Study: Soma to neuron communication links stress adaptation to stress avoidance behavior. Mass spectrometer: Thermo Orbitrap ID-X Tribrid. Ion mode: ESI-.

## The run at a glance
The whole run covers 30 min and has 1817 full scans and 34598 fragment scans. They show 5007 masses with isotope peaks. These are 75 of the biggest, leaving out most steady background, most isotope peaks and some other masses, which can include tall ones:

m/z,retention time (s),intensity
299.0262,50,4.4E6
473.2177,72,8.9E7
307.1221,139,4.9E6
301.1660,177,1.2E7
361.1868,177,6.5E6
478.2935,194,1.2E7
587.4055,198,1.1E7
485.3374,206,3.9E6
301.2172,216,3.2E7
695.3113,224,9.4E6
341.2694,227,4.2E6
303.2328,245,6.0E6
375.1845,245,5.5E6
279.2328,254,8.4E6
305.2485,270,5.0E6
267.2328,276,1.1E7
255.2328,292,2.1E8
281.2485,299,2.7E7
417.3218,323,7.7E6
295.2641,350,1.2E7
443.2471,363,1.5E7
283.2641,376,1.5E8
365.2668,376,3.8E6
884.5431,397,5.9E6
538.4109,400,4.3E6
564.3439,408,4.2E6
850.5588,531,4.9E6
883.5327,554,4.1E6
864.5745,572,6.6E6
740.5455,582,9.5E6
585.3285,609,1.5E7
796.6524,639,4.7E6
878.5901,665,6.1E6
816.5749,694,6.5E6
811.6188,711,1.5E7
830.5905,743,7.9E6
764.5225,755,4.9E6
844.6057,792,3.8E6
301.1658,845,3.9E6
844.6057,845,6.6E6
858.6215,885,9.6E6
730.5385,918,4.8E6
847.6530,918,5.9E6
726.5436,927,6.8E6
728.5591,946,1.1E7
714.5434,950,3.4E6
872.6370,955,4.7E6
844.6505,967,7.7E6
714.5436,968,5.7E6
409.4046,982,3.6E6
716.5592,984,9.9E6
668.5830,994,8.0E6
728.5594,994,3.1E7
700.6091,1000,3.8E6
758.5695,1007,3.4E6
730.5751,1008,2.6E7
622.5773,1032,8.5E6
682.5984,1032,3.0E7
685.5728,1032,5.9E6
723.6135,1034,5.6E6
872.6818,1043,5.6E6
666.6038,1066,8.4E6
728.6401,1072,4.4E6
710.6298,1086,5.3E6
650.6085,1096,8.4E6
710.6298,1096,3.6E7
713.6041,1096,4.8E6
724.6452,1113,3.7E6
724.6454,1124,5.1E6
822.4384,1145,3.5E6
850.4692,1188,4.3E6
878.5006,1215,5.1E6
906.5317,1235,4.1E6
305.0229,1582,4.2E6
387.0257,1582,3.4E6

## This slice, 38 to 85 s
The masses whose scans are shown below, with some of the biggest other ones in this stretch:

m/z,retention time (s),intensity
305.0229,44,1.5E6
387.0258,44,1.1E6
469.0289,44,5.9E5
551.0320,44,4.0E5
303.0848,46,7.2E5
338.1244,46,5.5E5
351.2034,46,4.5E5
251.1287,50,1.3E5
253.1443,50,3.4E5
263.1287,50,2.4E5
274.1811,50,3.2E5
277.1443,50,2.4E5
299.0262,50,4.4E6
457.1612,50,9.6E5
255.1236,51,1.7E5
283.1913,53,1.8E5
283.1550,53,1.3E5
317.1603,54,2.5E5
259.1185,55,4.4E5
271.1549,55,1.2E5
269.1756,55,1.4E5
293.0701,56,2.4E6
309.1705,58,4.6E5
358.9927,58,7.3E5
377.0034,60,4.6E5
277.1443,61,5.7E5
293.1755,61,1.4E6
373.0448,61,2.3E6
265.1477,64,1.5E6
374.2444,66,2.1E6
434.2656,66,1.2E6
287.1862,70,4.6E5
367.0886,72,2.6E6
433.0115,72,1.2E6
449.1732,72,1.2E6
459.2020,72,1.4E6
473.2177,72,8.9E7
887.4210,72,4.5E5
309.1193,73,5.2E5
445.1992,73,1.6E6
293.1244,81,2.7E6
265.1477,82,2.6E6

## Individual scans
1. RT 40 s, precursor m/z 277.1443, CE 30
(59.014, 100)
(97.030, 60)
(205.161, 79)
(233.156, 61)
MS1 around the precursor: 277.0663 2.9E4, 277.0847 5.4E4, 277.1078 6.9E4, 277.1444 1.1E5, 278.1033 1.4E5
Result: Composition C16H21O4-; not identified further.
Peak formulas, by exact mass: 97.030 = C5H5O2-; 59.014 = C2H3O2-

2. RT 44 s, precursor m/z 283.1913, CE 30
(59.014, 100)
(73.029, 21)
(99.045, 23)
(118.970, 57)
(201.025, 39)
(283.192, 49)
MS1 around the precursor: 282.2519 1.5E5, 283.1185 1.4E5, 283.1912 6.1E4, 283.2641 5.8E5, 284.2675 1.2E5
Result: Composition C16H27O4-; not identified further.
Peak formulas, by exact mass: 283.192 = precursor; 99.045 = C5H7O2-; 73.029 = C3H5O2-; 59.014 = C2H3O2-

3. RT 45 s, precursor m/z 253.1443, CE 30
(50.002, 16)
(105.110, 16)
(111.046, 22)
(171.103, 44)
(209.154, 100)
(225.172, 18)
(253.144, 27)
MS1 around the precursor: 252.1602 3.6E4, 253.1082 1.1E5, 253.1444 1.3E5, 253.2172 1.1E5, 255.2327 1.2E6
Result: Likely formula C14H22O4 ([M-H]-, ion C14H21O4-).
Peak formulas, by exact mass: 253.144 = precursor; 209.154 = C13H21O2-; 171.103 = C9H15O3-; 111.046 = C6H7O2-
Structure candidates for C14H22O4 [M-H]-, most likely first: C=C1C(=O)OC(CCCCCCCC)C1C(=O)O, p=0.29; 4-methyl-2-octyl-5-oxo-2H-furan-3-carboxylic acid, CCCCCCCCC1OC(=O)C(C)=C1C(=O)O, p=0.06; not listed, p=0.65

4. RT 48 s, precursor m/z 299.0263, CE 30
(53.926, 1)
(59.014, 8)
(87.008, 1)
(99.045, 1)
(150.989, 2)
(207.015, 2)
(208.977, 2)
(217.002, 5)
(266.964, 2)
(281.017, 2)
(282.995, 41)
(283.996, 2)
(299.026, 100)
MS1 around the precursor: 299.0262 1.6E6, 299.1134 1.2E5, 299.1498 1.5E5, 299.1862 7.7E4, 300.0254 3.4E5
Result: Level 4: C9H7N4O8-.
Peak formulas, by exact mass: 299.026 = precursor; 59.014 = C2H3O2-

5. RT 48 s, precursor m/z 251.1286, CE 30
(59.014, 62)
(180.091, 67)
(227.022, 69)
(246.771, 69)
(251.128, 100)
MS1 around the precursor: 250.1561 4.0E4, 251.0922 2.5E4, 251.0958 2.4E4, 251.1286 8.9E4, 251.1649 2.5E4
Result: Tentative composition C14H19O4-. This scan alone may not settle the call. The spectrum may be mixed.

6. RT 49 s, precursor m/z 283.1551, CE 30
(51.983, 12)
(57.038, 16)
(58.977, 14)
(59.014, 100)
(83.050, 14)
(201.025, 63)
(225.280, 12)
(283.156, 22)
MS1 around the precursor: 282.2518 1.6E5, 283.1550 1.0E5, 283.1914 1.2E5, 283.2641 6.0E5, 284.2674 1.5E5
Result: Tentative composition C15H23O5-. This scan alone may not settle the call. The spectrum may be mixed.

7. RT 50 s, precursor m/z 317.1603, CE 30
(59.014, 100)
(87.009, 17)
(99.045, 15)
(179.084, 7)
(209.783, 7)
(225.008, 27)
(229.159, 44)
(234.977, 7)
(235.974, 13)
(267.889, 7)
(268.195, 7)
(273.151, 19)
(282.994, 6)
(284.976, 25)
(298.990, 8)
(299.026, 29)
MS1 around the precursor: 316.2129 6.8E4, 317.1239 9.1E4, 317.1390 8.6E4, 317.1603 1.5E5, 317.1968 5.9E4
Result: Composition C15H25O7-; not identified further. This scan alone may not settle the call. Some main peaks are unassigned, so the spectrum may be mixed. The spectrum may be mixed.

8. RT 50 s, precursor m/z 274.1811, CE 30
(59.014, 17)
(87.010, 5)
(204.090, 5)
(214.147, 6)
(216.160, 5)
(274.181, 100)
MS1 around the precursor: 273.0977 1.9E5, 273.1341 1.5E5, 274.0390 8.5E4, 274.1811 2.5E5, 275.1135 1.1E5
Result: Tentative composition C17H24NO2-.

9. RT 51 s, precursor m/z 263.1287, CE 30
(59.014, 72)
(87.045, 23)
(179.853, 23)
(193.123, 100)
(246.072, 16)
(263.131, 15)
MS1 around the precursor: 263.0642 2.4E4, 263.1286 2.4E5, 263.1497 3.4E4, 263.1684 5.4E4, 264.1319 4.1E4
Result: Composition C15H19O4-; not identified further.
Peak formulas, by exact mass: 263.131 = precursor; 193.123 = C12H17O2-; 87.045 = C4H7O2-; 59.014 = C2H3O2-

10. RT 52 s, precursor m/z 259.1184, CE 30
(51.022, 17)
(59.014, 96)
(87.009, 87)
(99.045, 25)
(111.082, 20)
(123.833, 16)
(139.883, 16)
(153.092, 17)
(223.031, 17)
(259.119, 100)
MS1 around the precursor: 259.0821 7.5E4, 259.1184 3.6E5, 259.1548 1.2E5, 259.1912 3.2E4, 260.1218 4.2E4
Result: Composition C12H19O6-; not identified further.
Peak formulas, by exact mass: 259.119 = precursor; 153.092 = C9H13O2-; 111.082 = C7H11O-; 99.045 = C5H7O2-; 87.009 = C3H3O3-; 59.014 = C2H3O2-

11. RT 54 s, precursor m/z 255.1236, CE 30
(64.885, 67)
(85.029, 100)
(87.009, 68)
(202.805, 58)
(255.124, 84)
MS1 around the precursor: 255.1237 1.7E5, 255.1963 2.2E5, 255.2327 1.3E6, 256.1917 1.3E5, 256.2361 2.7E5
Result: Tentative composition C13H19O5-. The spectrum may be mixed.
Peak formulas, by exact mass: 255.124 = precursor; 87.009 = C3H3O3-; 85.029 = C4H5O2-

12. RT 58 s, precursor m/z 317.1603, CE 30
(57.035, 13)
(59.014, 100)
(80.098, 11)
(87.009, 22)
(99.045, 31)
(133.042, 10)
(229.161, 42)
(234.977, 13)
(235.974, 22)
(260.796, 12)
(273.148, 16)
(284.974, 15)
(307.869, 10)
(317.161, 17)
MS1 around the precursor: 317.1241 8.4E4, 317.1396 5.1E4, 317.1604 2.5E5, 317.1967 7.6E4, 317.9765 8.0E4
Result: Composition C15H25O7-; not identified further. This scan alone may not settle the call. The spectrum may be mixed.
Peak formulas, by exact mass: 317.161 = precursor; 99.045 = C5H7O2-; 87.009 = C3H3O3-; 59.014 = C2H3O2-; 57.035 = C3H5O-

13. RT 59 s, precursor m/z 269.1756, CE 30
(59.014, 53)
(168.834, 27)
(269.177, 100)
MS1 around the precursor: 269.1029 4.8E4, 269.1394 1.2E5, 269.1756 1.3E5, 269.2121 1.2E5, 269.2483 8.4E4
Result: Composition C15H25O4-; not identified further. This scan alone may not settle the call. The spectrum may be mixed.
Peak formulas, by exact mass: 269.177 = precursor; 59.014 = C2H3O2-

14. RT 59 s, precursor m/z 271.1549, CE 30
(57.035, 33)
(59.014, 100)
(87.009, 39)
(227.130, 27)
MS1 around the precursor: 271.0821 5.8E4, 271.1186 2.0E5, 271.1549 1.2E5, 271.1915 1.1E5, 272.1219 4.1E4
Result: Tentative composition C14H23O5-. The spectrum may be mixed.
Peak formulas, by exact mass: 87.009 = C3H3O3-; 59.014 = C2H3O2-; 57.035 = C3H5O-

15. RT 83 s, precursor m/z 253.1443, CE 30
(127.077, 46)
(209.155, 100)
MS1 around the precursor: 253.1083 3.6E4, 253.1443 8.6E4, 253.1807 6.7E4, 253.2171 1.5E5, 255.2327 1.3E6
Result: Composition C14H21O4-; not identified further.
Peak formulas, by exact mass: 209.155 = C13H21O2-; 127.077 = C7H11O2-

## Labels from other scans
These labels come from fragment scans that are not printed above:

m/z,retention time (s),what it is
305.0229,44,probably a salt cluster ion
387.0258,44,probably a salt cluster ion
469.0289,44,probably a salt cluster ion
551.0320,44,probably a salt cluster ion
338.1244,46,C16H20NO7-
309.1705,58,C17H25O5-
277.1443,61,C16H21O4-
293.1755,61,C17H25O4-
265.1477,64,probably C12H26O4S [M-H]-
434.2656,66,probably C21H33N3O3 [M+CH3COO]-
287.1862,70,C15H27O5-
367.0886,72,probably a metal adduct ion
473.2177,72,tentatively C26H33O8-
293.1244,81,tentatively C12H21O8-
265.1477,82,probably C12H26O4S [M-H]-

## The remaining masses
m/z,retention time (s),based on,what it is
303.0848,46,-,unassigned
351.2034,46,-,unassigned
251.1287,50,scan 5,tentatively C14H19O4- (the spectrum may be mixed)
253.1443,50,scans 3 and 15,probably C14H22O4 [M-H]-
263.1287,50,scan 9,C15H19O4-
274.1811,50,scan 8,tentatively C17H24NO2-
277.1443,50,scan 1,C16H21O4-
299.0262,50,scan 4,C9H7N4O8-
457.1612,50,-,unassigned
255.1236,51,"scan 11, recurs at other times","tentatively C13H19O5- (the spectrum may be mixed) (perhaps background, or a peak's tail)"
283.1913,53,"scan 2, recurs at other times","C16H27O4- (perhaps background, or a peak's tail)"
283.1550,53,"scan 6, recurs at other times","tentatively C15H23O5- (the spectrum may be mixed) (perhaps background, or a peak's tail)"
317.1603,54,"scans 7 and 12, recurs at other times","probably C15H25O7- (the spectrum may be mixed) (perhaps background, or a peak's tail)"
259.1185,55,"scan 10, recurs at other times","C12H19O6- (perhaps background, or a peak's tail)"
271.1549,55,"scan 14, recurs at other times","tentatively C14H23O5- (the spectrum may be mixed) (perhaps background, or a peak's tail)"
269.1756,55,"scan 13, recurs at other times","probably C15H25O4- (the spectrum may be mixed) (perhaps background, or a peak's tail)"
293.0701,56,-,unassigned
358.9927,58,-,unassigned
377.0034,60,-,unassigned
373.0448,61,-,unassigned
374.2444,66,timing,probably [M-H]- of the molecule that gives 434.2656 (C21H33N3O3)
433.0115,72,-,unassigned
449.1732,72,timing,probably [M+Cl]- of the molecule that gives 473.2177 (tentatively C24H30O6)
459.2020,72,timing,probably [M+HCOO]- of the molecule that gives 473.2177 (tentatively C24H30O6)
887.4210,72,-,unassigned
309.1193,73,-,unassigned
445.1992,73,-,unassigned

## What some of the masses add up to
- At 66 s, 2 masses probably come from one molecule, C21H33N3O3: 434.2656 [M+CH3COO]- and 374.2444 [M-H]-.
- At 72 s, 3 masses probably come from one molecule, C24H30O6: 473.2177 [M+CH3COO]-, 459.2020 [M+HCOO]- and 449.1732 [M+Cl]-.